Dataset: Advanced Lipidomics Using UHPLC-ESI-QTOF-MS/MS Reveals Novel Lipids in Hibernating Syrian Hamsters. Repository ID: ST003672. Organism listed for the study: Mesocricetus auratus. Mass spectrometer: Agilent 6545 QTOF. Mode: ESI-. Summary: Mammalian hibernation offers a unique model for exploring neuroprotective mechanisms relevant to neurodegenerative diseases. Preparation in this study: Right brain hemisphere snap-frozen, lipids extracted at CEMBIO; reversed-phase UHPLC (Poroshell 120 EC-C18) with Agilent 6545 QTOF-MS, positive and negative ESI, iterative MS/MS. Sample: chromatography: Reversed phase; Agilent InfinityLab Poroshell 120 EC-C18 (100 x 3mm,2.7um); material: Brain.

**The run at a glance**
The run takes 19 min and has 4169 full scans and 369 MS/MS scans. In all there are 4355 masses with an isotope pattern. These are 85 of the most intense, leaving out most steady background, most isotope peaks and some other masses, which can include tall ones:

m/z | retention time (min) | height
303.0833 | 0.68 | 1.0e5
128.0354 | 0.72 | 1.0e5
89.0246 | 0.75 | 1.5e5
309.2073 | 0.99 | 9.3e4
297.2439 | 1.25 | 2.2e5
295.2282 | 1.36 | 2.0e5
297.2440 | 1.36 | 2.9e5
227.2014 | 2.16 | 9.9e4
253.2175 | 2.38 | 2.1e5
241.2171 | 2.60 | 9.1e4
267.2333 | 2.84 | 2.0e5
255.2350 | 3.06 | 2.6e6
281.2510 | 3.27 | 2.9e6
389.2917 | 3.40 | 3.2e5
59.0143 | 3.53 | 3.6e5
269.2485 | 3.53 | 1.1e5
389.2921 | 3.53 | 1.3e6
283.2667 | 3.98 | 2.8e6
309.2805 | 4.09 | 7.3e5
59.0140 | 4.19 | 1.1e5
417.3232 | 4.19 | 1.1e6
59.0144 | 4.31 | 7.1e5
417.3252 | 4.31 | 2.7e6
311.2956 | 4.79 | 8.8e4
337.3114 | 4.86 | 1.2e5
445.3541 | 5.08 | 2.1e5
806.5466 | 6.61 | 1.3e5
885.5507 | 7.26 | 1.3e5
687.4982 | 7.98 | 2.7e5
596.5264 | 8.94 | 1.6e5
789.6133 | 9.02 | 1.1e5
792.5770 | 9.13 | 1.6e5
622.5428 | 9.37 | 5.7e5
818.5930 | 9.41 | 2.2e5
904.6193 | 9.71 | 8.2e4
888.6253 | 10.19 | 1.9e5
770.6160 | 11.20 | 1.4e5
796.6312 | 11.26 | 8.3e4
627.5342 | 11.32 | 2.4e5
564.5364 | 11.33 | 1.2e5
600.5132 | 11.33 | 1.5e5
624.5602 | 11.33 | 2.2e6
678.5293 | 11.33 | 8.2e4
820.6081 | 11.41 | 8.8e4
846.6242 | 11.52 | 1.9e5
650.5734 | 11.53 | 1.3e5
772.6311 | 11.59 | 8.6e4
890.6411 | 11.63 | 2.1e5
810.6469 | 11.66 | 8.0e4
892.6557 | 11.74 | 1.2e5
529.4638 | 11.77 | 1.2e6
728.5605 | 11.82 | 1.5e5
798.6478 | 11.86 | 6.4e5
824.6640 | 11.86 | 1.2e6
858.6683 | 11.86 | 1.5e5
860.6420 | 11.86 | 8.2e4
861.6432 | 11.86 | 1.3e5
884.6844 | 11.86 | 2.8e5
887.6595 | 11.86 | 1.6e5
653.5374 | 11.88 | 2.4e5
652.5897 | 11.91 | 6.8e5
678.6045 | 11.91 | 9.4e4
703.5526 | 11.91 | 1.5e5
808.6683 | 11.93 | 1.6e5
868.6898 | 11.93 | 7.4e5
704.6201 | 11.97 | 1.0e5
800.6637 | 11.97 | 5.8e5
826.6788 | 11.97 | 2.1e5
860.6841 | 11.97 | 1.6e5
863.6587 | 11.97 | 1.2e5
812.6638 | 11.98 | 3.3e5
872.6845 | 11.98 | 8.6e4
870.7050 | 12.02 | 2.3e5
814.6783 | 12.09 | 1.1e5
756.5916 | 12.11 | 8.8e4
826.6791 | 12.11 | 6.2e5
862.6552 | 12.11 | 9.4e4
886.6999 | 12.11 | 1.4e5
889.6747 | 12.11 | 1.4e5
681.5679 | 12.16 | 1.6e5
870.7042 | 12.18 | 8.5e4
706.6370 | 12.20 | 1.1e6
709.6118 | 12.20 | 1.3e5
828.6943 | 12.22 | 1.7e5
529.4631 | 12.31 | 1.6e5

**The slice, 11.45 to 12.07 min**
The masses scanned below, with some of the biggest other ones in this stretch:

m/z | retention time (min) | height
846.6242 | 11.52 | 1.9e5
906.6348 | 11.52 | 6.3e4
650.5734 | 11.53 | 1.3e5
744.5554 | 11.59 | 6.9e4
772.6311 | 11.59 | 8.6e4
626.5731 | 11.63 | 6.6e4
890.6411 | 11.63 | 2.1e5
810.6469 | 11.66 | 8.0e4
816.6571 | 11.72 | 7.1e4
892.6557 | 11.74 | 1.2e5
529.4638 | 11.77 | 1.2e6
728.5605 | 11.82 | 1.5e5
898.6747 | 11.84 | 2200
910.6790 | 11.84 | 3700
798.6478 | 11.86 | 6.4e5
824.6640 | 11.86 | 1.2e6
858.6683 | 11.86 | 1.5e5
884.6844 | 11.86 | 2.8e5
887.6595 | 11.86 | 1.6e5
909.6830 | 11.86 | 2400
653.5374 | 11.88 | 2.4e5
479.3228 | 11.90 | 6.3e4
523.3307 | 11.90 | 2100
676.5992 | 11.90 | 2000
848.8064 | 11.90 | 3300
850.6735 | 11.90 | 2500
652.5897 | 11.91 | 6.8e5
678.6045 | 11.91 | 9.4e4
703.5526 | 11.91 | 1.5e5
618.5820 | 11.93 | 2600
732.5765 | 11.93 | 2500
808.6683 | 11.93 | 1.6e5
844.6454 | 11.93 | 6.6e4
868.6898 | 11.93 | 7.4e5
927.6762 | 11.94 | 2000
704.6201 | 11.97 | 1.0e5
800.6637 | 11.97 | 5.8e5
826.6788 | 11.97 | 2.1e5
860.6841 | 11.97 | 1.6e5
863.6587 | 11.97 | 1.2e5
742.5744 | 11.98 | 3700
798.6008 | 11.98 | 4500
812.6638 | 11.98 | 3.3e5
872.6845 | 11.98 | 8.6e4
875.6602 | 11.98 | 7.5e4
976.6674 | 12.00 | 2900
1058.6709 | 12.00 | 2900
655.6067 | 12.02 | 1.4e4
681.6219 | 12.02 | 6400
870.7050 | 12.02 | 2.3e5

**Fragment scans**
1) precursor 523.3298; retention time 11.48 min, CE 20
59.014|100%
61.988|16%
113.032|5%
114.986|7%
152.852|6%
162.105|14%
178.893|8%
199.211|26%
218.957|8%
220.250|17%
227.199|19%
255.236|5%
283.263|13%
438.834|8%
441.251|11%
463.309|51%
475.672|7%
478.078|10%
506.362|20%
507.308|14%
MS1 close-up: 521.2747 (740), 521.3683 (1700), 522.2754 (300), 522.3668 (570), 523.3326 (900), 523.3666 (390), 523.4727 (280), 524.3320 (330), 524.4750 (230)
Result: Mass differences fit C2H4O2 to 463.309. Small ions: 59.014 C2H3O2-. No confident formula. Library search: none.

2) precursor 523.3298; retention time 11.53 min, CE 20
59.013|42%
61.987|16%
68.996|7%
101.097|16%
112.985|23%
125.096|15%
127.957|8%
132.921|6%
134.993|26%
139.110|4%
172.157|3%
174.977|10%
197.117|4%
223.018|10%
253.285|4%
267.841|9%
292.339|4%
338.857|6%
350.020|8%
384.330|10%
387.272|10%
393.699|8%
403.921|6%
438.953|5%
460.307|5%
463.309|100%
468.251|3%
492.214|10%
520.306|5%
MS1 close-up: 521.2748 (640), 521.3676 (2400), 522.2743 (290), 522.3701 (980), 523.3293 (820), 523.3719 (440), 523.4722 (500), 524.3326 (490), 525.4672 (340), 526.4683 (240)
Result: Mass differences fit C2H4O2 to 463.309. Small ions: 59.013 C2H3O2-. No confident formula. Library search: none. The spectrum may be mixed.

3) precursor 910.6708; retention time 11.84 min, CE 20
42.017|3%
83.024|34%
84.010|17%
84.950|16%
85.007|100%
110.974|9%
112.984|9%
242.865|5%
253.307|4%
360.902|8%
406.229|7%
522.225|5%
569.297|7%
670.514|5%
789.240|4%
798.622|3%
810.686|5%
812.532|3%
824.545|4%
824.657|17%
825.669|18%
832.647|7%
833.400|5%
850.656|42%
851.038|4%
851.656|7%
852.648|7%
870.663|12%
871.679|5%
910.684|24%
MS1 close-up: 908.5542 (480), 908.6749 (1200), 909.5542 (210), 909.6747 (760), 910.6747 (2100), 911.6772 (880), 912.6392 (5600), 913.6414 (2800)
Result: Small ions: 84.010 C3H2NO2-, 83.024 C3H3N2O-. No confident formula. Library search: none.

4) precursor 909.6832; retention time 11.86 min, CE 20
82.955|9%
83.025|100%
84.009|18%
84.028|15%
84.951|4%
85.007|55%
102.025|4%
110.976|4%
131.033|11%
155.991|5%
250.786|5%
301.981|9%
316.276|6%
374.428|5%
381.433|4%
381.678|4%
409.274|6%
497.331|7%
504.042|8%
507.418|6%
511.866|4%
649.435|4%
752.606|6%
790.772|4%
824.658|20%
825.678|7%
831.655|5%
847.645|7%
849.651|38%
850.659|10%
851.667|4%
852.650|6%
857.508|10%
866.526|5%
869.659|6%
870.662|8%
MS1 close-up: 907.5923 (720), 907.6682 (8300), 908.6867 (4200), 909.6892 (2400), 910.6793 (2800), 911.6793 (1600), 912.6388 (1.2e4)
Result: Small ions: 84.009 C3H2NO2-, 83.025 C3H3N2O-. No confident formula. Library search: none.

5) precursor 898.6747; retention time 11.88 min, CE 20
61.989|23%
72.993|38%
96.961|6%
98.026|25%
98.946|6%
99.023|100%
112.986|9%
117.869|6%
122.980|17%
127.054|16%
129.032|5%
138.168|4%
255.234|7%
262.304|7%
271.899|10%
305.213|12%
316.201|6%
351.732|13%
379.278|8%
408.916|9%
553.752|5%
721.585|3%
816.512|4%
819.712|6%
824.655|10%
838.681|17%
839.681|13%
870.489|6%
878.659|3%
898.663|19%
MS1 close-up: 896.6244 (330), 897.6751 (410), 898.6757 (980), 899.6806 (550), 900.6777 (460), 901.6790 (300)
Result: Small ions: 98.026 C4H4NO2-, 72.993 C2HO3-. No confident formula. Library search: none.

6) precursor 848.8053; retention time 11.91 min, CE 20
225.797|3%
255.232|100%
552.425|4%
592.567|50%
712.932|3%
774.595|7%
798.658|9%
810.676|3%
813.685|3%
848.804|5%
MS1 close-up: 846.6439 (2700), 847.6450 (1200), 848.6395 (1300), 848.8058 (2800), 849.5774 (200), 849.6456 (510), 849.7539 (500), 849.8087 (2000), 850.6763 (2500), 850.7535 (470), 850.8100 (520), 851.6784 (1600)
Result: Tentative composition C54H106NO5-. Confidence 0.68.
Annotated peaks: m/z 848.804 C54H106NO5- (precursor) | m/z 592.567 C38H74NO3- | m/z 255.232 C16H31O2-

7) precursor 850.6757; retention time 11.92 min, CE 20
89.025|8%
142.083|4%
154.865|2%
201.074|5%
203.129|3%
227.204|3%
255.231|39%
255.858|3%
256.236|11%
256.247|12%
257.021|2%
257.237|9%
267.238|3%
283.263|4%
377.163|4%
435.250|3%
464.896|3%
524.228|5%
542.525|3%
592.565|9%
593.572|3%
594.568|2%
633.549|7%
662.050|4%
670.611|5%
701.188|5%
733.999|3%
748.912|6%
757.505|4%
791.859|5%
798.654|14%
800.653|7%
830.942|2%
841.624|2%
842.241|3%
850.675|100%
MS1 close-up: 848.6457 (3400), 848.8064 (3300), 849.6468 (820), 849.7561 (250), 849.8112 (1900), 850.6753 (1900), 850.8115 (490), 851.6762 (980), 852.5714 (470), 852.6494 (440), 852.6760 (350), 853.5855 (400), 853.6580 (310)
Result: Tentative composition C50H92NO9-. Another ion of the same compound would help confirm this.

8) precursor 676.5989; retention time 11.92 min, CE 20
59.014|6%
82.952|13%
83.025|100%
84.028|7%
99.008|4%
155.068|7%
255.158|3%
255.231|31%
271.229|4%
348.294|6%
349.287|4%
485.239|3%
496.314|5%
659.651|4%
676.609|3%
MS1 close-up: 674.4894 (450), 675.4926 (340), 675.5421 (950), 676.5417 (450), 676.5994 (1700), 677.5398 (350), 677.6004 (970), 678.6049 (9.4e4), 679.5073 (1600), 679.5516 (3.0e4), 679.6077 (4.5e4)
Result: Small ions: 83.025 C3H3N2O-, 59.014 C2H3O2-. No confident formula. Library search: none.

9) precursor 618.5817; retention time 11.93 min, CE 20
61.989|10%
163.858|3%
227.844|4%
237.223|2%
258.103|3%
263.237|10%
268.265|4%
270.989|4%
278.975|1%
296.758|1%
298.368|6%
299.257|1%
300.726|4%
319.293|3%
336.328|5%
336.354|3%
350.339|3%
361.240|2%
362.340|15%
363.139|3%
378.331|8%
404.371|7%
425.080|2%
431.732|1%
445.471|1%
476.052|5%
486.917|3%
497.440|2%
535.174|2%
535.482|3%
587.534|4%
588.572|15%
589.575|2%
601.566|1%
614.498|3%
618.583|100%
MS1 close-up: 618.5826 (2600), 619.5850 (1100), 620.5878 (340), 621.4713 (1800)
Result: Tentative composition C40H76NO3-.

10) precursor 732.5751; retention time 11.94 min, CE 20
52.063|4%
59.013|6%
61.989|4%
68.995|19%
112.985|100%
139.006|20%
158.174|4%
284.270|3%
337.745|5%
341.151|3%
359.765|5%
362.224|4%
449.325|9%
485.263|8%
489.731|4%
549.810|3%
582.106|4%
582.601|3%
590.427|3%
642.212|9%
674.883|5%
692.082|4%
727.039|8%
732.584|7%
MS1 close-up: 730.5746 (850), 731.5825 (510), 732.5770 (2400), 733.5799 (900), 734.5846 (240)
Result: Elutes with scan 9, and together they fit one molecule, C40H77NO3, as [M-H]- there and [M+CF3COO]- here. Likely the lipid Cer 40:2;O2 (C40H77NO3, [M+CF3COO]-). Another ion of the same compound would help confirm this. Confidence 0.78.
Annotated peaks: m/z 449.325 C25H44F3O3- | m/z 139.006 C3H4FO5- | m/z 112.985 C2F3O2- | m/z 68.995 CF3- | m/z 59.013 C2H3O2-

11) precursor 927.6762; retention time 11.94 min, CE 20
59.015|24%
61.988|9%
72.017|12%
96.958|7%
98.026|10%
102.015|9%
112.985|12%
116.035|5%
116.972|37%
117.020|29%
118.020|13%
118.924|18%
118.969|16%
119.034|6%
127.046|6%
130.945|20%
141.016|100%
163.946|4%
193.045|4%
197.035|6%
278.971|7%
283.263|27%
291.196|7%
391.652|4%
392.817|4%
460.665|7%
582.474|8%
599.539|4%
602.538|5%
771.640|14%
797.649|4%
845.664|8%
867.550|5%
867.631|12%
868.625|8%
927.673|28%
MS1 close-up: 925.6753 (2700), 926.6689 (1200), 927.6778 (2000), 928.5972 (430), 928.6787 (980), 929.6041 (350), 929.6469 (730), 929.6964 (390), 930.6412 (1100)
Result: Small ions: 98.026 C4H4NO2-, 59.015 C2H3O2-. No confident formula. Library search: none.

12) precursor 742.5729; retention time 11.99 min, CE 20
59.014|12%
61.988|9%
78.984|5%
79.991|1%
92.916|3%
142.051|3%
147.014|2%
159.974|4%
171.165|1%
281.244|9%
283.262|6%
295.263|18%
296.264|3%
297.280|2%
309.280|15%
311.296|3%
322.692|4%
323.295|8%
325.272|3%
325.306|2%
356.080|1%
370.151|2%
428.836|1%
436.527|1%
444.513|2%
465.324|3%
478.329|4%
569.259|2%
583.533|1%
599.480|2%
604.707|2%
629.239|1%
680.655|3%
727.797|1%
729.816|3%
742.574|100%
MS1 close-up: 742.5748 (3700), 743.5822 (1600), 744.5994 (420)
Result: Tentative composition C42H81NO7P-. Confidence 0.74.
Annotated peaks: m/z 742.574 C42H81NO7P- (precursor) | m/z 599.480 C35H68O5P- | m/z 478.329 C24H49NO6P- | m/z 325.272 C20H37O3- | m/z 323.295 C21H39O2- | m/z 311.296 C20H39O2- | m/z 309.280 C20H37O2- | m/z 297.280 C19H37O2- | m/z 295.263 C19H35O2- | m/z 283.262 C18H35O2- | m/z 142.051 C6H8NO3- | m/z 59.014 C2H3O2-

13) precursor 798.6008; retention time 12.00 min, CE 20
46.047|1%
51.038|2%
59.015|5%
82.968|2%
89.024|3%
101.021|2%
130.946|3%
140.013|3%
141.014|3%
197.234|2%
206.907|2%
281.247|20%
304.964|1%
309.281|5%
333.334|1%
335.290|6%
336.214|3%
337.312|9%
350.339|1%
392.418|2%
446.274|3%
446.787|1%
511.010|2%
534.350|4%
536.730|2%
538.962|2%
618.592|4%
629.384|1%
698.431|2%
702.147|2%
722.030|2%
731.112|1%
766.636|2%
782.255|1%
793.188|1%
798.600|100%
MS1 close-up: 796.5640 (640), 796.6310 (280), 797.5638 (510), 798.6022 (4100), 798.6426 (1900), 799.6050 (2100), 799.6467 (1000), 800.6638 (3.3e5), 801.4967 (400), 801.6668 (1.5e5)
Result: Lipid: PE 40:2 (C45H86NO8P, [M-H]-).
Annotated peaks: m/z 798.600 C45H85NO8P- (precursor) | m/z 534.350 C27H53NO7P- | m/z 350.339 C23H44NO- | m/z 337.312 C22H41O2- | m/z 309.281 C20H37O2- | m/z 281.247 C18H33O2- | m/z 89.024 C3H5O3- | m/z 59.015 C2H3O2-

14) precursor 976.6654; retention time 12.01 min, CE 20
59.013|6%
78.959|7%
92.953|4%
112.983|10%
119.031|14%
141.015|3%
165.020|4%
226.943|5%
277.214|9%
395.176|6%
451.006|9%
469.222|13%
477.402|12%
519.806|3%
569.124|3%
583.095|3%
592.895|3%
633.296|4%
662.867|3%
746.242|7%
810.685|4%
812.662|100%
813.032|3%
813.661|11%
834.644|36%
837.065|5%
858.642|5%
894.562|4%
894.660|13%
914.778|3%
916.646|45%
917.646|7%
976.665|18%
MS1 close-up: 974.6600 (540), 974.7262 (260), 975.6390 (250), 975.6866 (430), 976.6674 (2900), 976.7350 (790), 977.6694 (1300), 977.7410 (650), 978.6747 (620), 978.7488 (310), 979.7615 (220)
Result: Tentative composition C55H95NO11P-.

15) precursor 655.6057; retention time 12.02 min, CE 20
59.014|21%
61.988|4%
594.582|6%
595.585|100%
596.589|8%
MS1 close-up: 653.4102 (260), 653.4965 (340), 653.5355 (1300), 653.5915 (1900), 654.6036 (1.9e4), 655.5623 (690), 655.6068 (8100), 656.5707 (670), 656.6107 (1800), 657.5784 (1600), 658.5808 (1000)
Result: Mass differences fit C2H4O2 to 595.585. Small ions: 59.014 C2H3O2-. No confident formula. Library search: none.

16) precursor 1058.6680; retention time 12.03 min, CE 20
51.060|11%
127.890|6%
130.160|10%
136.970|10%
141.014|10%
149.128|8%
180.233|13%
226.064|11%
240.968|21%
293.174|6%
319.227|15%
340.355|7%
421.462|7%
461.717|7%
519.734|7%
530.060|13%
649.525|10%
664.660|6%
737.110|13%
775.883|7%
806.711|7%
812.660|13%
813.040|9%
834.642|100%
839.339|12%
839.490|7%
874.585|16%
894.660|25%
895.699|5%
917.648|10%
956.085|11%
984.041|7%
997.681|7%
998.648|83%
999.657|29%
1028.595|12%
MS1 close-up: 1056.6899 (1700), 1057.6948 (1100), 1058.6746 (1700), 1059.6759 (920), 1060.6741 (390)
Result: Mass differences fit C2H4O2 to 998.648. Small ions: 130.160 C8H20N-. No confident formula. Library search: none.

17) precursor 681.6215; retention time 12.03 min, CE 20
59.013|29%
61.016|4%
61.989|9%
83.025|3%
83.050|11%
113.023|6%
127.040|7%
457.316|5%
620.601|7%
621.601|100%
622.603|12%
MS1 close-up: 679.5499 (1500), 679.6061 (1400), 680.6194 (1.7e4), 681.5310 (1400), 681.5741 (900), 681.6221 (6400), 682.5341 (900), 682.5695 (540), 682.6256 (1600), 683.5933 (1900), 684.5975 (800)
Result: Tentative composition C42H82NO5-. What was isolated is the M+1 isotope of that ion. Confidence 0.82.

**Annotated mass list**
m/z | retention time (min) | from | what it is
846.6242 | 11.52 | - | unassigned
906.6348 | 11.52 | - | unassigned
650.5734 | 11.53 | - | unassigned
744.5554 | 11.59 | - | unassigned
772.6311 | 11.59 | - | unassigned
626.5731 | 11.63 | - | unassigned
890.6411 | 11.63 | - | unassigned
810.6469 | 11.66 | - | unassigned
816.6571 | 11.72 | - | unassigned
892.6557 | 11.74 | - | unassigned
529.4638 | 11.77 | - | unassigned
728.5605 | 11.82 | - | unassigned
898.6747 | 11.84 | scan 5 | unassigned
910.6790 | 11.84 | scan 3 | unassigned
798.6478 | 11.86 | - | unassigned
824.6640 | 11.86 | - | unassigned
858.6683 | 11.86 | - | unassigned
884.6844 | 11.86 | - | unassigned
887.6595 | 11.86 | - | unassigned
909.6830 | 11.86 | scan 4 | unassigned
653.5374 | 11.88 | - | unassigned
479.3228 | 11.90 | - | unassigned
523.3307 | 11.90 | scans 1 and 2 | unassigned
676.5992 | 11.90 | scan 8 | unassigned
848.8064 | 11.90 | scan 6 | tentatively C54H106NO5-
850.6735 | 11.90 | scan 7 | tentatively C50H92NO9-
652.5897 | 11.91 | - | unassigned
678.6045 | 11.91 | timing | probably [M+CH3COO]- of the molecule that gives 732.5765 (likely Cer 40:2;O2)
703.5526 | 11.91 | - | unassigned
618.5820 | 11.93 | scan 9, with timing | probably [M-H]- of the molecule that gives 732.5765 (likely Cer 40:2;O2)
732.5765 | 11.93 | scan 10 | likely Cer 40:2;O2, C40H77NO3 [M+CF3COO]-
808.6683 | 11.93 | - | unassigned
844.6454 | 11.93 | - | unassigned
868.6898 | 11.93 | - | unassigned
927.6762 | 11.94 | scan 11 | unassigned
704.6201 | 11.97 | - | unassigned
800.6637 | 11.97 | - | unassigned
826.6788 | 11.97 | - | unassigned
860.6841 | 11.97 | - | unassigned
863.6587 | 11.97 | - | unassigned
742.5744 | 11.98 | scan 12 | tentatively C42H81NO7P-
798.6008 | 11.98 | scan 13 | PE 40:2, C45H86NO8P [M-H]-
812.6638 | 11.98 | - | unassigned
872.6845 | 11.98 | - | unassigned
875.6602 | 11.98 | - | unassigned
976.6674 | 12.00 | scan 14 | tentatively C55H95NO11P-
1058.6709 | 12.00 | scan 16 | unassigned
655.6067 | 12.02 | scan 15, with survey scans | probably an isotope peak of 654.6036
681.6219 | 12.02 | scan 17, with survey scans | probably an isotope peak of 680.6187
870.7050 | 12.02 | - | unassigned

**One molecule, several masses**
- At 11.93 min, 3 masses probably come from one molecule, likely Cer 40:2;O2 (C40H77NO3): 732.5765 [M+CF3COO]-, 618.5820 [M-H]- and 678.6045 [M+CH3COO]-.